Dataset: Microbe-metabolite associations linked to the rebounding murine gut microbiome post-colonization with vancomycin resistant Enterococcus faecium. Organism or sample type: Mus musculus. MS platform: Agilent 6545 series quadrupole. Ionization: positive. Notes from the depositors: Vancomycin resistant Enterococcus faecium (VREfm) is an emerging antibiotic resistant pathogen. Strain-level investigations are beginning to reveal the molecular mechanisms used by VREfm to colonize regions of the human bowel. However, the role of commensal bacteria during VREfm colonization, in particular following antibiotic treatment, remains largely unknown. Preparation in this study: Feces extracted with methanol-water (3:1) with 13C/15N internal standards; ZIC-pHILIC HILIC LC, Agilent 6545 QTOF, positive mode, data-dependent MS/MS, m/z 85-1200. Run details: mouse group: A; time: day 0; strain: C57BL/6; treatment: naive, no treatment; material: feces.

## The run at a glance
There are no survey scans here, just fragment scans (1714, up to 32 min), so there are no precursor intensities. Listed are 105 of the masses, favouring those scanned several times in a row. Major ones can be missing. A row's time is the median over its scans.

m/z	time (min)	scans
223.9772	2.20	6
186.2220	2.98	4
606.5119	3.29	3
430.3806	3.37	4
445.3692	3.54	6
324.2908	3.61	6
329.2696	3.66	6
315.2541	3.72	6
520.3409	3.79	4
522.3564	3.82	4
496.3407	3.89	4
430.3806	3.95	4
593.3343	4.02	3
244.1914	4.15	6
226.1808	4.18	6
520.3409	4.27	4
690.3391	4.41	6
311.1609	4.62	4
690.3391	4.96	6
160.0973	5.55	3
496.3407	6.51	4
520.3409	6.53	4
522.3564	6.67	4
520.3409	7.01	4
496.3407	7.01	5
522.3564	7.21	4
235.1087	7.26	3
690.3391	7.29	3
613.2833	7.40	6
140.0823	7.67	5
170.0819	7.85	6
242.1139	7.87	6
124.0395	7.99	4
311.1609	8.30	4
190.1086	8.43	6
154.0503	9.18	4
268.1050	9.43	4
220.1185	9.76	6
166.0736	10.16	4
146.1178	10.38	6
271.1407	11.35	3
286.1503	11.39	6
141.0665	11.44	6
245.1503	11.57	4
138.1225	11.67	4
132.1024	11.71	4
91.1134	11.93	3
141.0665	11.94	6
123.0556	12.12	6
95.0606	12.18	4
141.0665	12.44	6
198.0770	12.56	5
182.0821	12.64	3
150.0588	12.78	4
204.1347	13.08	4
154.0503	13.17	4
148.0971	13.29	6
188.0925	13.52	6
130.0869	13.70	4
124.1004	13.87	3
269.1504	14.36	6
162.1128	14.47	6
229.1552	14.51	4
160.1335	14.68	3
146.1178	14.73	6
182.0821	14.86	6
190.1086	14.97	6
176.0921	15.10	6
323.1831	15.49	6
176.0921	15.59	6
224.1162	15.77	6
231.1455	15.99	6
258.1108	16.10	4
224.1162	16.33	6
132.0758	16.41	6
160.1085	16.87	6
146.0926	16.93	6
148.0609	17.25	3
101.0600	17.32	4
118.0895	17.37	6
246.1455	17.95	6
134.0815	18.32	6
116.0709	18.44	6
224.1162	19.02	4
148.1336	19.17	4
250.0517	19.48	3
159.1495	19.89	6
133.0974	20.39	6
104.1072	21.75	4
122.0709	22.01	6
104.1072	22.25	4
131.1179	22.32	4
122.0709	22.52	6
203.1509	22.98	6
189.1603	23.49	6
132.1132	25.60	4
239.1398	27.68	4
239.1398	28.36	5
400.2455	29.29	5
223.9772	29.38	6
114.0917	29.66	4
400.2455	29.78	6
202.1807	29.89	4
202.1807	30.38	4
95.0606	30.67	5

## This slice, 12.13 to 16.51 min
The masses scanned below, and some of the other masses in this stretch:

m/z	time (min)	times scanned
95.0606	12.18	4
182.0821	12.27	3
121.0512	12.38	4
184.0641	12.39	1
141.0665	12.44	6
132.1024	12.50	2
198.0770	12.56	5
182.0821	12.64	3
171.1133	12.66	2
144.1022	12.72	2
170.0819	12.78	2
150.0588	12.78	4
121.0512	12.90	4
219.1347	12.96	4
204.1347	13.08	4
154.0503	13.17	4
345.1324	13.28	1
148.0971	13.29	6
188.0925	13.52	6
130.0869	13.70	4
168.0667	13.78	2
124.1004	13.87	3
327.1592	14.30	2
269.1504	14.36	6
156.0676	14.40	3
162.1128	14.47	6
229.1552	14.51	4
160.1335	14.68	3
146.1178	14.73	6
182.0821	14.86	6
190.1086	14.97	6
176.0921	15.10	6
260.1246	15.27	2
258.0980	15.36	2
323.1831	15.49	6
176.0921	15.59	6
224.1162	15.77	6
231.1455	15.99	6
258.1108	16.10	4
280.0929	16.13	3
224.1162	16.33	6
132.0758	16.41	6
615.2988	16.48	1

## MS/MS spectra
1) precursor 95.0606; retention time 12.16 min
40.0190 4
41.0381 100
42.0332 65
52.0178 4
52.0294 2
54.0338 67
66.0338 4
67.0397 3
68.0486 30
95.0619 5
The ion is C5H7N2+. Possibly formed in the source.
Fragment ions: 68.0486 C4H6N+ (loss of HCN); 54.0338 C3H4N+ (loss of C2H3N); 52.0178 C3H2N+ (loss of C2H5N); 42.0332 C2H4N+ (loss of C3H3N); 41.0381 C3H5+ (loss of C2H2N2)

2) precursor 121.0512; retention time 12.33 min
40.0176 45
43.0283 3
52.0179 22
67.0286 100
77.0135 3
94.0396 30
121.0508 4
C5H4N4, seen as [M+H]+. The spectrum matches Purine, [nH]1cnc2cncnc12 (MSI level 2).
Fragment ions: 121.0508 C5H5N4+ (precursor); 94.0396 C4H4N3+ (loss of HCN); 67.0286 C3H3N2+ (loss of C2H2N2); 52.0179 C3H2N+ (loss of C2H3N3); 40.0176 C2H2N+ (loss of C3H3N3)

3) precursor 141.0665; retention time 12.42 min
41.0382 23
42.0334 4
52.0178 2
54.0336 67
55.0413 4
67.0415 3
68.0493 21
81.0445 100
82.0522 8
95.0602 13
C6H9N2O2+; most likely C6H8N2O2 as [M+H]+. No structure assigned.
Ranked candidates for C6H8N2O2 [M+H]+: imidazole propionate, O=C(O)CCc1c[nH]cn1: 0.39; O=C(O)CC1C=CNC=N1 (in silico): 0.05; 2-(1,2-dihydropyrazin-2-yl)acetic acid, O=C(O)CC1C=NC=CN1: 0.04; not listed: 0.52
Fragment ions: 95.0602 C5H7N2+ (loss of CH2O2); 81.0445 C4H5N2+ (loss of C2H4O2); 68.0493 C4H6N+ (loss of C2H3NO2); 54.0336 C3H4N+ (loss of C3H5NO2); 41.0382 C3H5+

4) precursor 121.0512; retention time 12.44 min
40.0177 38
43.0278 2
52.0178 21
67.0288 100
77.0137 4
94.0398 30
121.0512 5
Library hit: Purine; C5H4N4; [M+H]+; c1ncc2nc[nH]c2n1.
Fragment ions: 121.0512 C5H5N4+ (precursor); 94.0398 C4H4N3+ (loss of HCN); 67.0288 C3H3N2+ (loss of C2H2N2); 52.0178 C3H2N+ (loss of C2H3N3); 40.0177 C2H2N+ (loss of C3H3N3)

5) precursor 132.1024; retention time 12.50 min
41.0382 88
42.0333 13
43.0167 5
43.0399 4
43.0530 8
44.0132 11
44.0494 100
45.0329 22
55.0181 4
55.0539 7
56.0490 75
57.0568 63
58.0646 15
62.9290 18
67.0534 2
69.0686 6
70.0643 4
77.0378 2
C6H14NO2+; most likely C6H13NO2 as [M+H]+. No structure assigned. Likely class: Carboxylic acids and derivatives.
Ranked candidates for C6H13NO2 [M+H]+: Leucine, CC(C)CC(N)C(=O)O: 0.40; Isoleucine, CCC(C)C(N)C(=O)O: 0.20; not listed: 0.40
Fragment ions: 58.0646 C3H8N+ (loss of C3H6O2); 56.0490 C3H6N+ (loss of C3H8O2); 55.0539 C4H7+ (loss of C2H7NO2); 45.0329 C2H5O+ (loss of C4H9NO); 44.0494 C2H6N+ (loss of C4H8O2); 44.0132 CH2NO+ (loss of C5H12O); 42.0333 C2H4N+ (loss of C4H10O2); 41.0382 C3H5+ (loss of C3H9NO2)

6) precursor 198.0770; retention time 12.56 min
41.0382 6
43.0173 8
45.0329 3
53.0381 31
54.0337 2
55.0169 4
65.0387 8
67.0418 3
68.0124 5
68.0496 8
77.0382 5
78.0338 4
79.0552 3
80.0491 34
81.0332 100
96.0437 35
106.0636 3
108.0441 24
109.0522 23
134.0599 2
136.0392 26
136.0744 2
The ion is C9H12NO4+.
Ranked candidates for C9H11NO4 [M+H]+: alapyridaine, CC(C(=O)[O-])[n+]1cc(O)ccc1CO: 0.13; CC(O)C(C(=O)O)n1ccc(=O)cc1 (in silico): 0.04; not listed: 0.83
Fragment ions: 136.0392 C7H6NO2+ (loss of C2H6O2); 109.0522 C6H7NO+•; 108.0441 C6H6NO+ (loss of C3H6O3); 96.0437 C5H6NO+; 81.0332 C5H5O+; 80.0491 C5H6N+; 78.0338 C5H4N+; 77.0382 C6H5+; 68.0496 C4H6N+; 68.0124 C3H2NO+; 65.0387 C5H5+; 55.0169 C3H3O+; 53.0381 C4H5+; 43.0173 C2H3O+; 41.0382 C3H5+

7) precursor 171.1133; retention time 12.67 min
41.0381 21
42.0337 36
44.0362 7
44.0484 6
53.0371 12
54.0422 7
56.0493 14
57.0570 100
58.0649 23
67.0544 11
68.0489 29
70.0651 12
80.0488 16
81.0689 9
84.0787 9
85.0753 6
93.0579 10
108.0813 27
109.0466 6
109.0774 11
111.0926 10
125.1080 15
C8H15N2O2+; most likely C8H14N2O2 as [M+H]+. No structure assigned.
Fragment ions: 125.1080 C7H13N2+ (loss of CH2O2); 108.0813 C7H10N+ (loss of CH5NO2); 85.0753 C4H9N2+ (loss of C4H6O2); 81.0689 C6H9+ (loss of C2H6N2O2); 80.0488 C5H6N+ (loss of C3H9NO2); 70.0651 C4H8N+; 68.0489 C4H6N+; 67.0544 C5H7+; 58.0649 C3H8N+; 56.0493 C3H6N+; 44.0484 C2H6N+; 42.0337 C2H4N+; 41.0381 C3H5+

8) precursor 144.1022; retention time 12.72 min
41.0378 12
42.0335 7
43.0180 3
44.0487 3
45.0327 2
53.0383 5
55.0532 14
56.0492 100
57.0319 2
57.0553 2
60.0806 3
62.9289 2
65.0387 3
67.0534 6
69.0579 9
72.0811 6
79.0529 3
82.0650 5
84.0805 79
The ion is C7H14NO2+.
Fragment ions: 84.0805 C5H10N+ (loss of C2H4O2); 82.0650 C5H8N+ (loss of C2H6O2); 72.0811 C4H10N+ (loss of C3H4O2); 67.0534 C5H7+ (loss of C2H7NO2); 56.0492 C3H6N+ (loss of C4H8O2); 55.0532 C4H7+ (loss of C3H7NO2); 53.0383 C4H5+ (loss of C3H9NO2); 42.0335 C2H4N+; 41.0378 C3H5+

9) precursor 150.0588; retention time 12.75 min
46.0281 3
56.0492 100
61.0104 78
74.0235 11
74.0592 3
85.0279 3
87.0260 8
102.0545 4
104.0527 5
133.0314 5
C5H11NO2S, seen as [M+H]+. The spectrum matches Methionine, CSCCC(N)C(=O)O (MSI level 2).
Fragment ions: 133.0314 C5H9O2S+ (loss of NH3); 104.0527 C4H10NS+ (loss of CH2O2); 102.0545 C4H8NO2+ (loss of CH4S); 87.0260 C4H7S+ (loss of CH5NO2); 85.0279 C4H5O2+; 74.0592 C3H8NO+ (loss of C2H4OS); 74.0235 C2H4NO2+ (loss of C3H8S); 61.0104 C2H5S+ (loss of C3H7NO2); 56.0492 C3H6N+ (loss of C2H6O2S)

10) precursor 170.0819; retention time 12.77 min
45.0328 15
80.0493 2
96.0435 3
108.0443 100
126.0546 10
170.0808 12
The ion is C8H12NO3+. Likely class: Pyridines and derivatives.
Fragment ions: 170.0808 C8H12NO3+ (precursor); 126.0546 C6H8NO2+ (loss of C2H4O); 108.0443 C6H6NO+ (loss of C2H6O2); 45.0328 C2H5O+

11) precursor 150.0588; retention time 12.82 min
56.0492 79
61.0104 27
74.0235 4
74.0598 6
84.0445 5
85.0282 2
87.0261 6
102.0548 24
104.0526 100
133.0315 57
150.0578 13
Putatively Methionine (C5H11NO2S, [M+H]+): C(CC(N)C(=O)O)SC.
Fragment ions: 150.0578 C5H12NO2S+ (precursor); 133.0315 C5H9O2S+ (loss of NH3); 104.0526 C4H10NS+ (loss of CH2O2); 102.0548 C4H8NO2+ (loss of CH4S); 87.0261 C4H7S+ (loss of CH5NO2); 85.0282 C4H5O2+; 84.0445 C4H6NO+; 74.0598 C3H8NO+ (loss of C2H4OS); 74.0235 C2H4NO2+ (loss of C3H8S); 61.0104 C2H5S+ (loss of C3H7NO2); 56.0492 C3H6N+ (loss of C2H6O2S)

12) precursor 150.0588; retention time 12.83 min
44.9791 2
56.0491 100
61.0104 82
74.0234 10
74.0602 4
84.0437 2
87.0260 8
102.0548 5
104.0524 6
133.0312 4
Level 2: Methionine | C5H11NO2S | [M+H]+ | CSCCC(N)C(=O)O.
Fragment ions: 133.0312 C5H9O2S+ (loss of NH3); 104.0524 C4H10NS+ (loss of CH2O2); 102.0548 C4H8NO2+ (loss of CH4S); 87.0260 C4H7S+ (loss of CH5NO2); 84.0437 C4H6NO+; 74.0602 C3H8NO+ (loss of C2H4OS); 74.0234 C2H4NO2+ (loss of C3H8S); 61.0104 C2H5S+ (loss of C3H7NO2); 56.0491 C3H6N+ (loss of C2H6O2S)

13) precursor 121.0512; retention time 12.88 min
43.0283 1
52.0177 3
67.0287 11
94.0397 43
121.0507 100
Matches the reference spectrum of Purine. Formula C5H4N4, ion [M+H]+, structure c1ncc2nc[nH]c2n1. Belongs to Organoheterocyclic compounds > Imidazopyrimidines.
Fragment ions: 121.0507 C5H5N4+ (precursor); 94.0397 C4H4N3+ (loss of HCN); 67.0287 C3H3N2+ (loss of C2H2N2); 52.0177 C3H2N+ (loss of C2H3N3)

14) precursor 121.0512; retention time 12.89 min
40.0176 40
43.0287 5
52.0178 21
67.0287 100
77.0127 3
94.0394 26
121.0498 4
[M+H]+ of Purine (C5H4N4); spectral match. c1ncc2nc[nH]c2n1.
Fragment ions: 121.0498 C5H5N4+ (precursor); 94.0394 C4H4N3+ (loss of HCN); 67.0287 C3H3N2+ (loss of C2H2N2); 52.0178 C3H2N+ (loss of C2H3N3); 40.0176 C2H2N+ (loss of C3H3N3)

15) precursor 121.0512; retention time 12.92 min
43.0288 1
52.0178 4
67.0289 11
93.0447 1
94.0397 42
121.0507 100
C5H4N4, seen as [M+H]+. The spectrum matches Purine, c1ncc2nc[nH]c2n1 (MSI level 2). Regioisomers cannot be ruled out by MS2. (Organoheterocyclic compounds / Imidazopyrimidines).
Fragment ions: 121.0507 C5H5N4+ (precursor); 94.0397 C4H4N3+ (loss of HCN); 67.0289 C3H3N2+ (loss of C2H2N2); 52.0178 C3H2N+ (loss of C2H3N3)

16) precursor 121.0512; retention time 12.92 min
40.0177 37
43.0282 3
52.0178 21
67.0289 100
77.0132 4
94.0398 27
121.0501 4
Purine, C5H4N4, [M+H]+, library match (level 2). SMILES n1c[nH]c2ncncc12.
Fragment ions: 121.0501 C5H5N4+ (precursor); 94.0398 C4H4N3+ (loss of HCN); 67.0289 C3H3N2+ (loss of C2H2N2); 52.0178 C3H2N+ (loss of C2H3N3); 40.0177 C2H2N+ (loss of C3H3N3)

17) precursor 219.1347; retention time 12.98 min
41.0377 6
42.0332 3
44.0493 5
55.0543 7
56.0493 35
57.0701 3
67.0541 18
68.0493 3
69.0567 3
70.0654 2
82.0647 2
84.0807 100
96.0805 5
C9H19N2O4+; most likely C9H18N2O4 as [M+H]+. No structure assigned. Likely class: Carboxylic acids and derivatives.
Fragment ions: 96.0805 C6H10N+; 84.0807 C5H10N+; 67.0541 C5H7+; 56.0493 C3H6N+; 55.0543 C4H7+; 44.0493 C2H6N+; 41.0377 C3H5+

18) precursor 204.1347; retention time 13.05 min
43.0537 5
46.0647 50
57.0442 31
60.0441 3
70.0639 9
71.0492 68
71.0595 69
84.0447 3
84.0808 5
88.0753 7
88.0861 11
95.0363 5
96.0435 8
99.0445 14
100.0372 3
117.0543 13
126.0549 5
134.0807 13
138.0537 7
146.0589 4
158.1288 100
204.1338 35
C8H18N3O3+; most likely C8H17N3O3 as [M+H]+. No structure assigned.
Fragment ions: 204.1338 C8H18N3O3+ (precursor); 158.1288 C7H16N3O+ (loss of CH2O2); 134.0807 C5H12NO3+ (loss of C3H6N2); 126.0549 C6H8NO2+; 117.0543 C5H9O3+ (loss of C3H9N3); 99.0445 C5H7O2+; 96.0435 C5H6NO+; 88.0861 C3H10N3+; 88.0753 C4H10NO+; 84.0808 C5H10N+; 71.0595 C3H7N2+; 71.0492 C4H7O+; 57.0442 C2H5N2+; 46.0647 C2H8N+; 43.0537 C3H7+

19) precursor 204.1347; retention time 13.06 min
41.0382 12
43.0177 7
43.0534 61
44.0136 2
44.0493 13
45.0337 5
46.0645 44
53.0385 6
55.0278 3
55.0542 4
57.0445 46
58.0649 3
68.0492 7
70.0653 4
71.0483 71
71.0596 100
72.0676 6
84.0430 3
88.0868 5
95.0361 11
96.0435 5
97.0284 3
C8H18N3O3+; most likely C8H17N3O3 as [M+H]+. No structure assigned. Likely class: Carboxylic acids and derivatives.
Fragment ions: 96.0435 C5H6NO+; 95.0361 C5H5NO+•; 88.0868 C3H10N3+; 71.0596 C3H7N2+; 71.0483 C4H7O+; 68.0492 C4H6N+; 57.0445 C2H5N2+; 55.0542 C4H7+; 53.0385 C4H5+; 46.0645 C2H8N+; 45.0337 C2H5O+; 44.0493 C2H6N+; 43.0534 C3H7+; 43.0177 C2H3O+; 41.0382 C3H5+

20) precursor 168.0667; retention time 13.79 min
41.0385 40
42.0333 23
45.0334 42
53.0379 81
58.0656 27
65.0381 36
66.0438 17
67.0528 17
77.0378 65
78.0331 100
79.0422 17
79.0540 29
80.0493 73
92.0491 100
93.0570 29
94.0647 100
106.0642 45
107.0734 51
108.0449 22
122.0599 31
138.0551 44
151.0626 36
The ion is C8H10NO3+.
Fragment ions: 151.0626 C8H9NO2+•; 138.0551 C7H8NO2+ (loss of CH2O); 122.0599 C7H8NO+ (loss of CH2O2); 108.0449 C6H6NO+ (loss of C2H4O2); 107.0734 C7H9N+•; 106.0642 C7H8N+ (loss of CH2O3); 94.0647 C6H8N+ (loss of C2H2O3); 93.0570 C6H7N+•; 92.0491 C6H6N+ (loss of C2H4O3); 80.0493 C5H6N+ (loss of C3H4O3); 79.0540 C6H7+ (loss of C2H3NO3); 78.0331 C5H4N+ (loss of C3H6O3); 77.0378 C6H5+ (loss of C2H5NO3); 65.0381 C5H5+; 53.0379 C4H5+; 45.0334 C2H5O+; 42.0333 C2H4N+; 41.0385 C3H5+

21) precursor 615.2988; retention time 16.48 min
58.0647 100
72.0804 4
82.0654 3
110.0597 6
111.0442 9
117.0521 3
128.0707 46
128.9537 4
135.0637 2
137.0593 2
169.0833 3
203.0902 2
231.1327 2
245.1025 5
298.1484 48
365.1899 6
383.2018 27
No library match. Formula: undetermined. By mass alone: 128.0707 C6H10NO2+, 111.0442 C6H7O2+, 110.0597 C6H8NO+, 58.0647 C3H8N+.

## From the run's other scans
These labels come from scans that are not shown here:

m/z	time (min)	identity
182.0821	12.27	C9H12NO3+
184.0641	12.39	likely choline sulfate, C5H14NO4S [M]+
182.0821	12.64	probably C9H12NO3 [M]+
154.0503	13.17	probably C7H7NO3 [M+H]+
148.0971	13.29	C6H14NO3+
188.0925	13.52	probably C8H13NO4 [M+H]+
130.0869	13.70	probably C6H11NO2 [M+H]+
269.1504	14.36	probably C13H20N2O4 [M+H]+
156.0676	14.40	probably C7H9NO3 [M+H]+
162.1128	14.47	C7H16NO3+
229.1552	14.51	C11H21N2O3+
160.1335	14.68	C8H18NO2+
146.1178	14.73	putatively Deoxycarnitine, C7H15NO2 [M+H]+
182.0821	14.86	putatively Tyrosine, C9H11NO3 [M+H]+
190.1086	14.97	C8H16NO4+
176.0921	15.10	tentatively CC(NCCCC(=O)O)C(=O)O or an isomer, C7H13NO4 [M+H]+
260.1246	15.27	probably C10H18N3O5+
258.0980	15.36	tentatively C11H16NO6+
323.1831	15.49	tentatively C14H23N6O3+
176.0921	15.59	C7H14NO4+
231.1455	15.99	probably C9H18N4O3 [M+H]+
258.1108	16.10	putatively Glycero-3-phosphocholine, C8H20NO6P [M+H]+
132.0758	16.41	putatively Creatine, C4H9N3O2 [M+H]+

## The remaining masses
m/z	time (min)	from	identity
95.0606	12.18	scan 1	C5H7N2+
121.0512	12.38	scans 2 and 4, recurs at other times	putatively Purine, C5H4N4 [M+H]+ (perhaps background, or a peak's tail)
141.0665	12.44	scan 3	probably C6H8N2O2 [M+H]+
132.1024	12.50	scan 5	probably C6H13NO2 [M+H]+
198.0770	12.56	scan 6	C9H12NO4+
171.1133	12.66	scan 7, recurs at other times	probably C8H14N2O2 [M+H]+ (perhaps background, or a peak's tail)
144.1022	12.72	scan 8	C7H14NO2+
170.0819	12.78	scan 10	C8H12NO3+
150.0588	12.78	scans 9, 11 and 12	putatively Methionine, C5H11NO2S [M+H]+
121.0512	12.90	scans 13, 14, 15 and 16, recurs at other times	putatively Purine, C5H4N4 [M+H]+ (perhaps background, or a peak's tail)
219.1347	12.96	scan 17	probably C9H18N2O4 [M+H]+
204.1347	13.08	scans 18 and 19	probably C8H17N3O3 [M+H]+
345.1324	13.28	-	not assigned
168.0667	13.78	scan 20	C8H10NO3+
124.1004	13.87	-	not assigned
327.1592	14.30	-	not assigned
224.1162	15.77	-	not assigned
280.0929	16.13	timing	probably [M+Na]+ of the molecule that gives 258.1108 (putatively Glycero-3-phosphocholine)
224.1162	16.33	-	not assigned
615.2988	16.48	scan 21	not assigned

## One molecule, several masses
- At 16.10 min, 2 masses probably come from one molecule, putatively Glycero-3-phosphocholine (C8H20NO6P): 258.1108 [M+H]+ and 280.0929 [M+Na]+.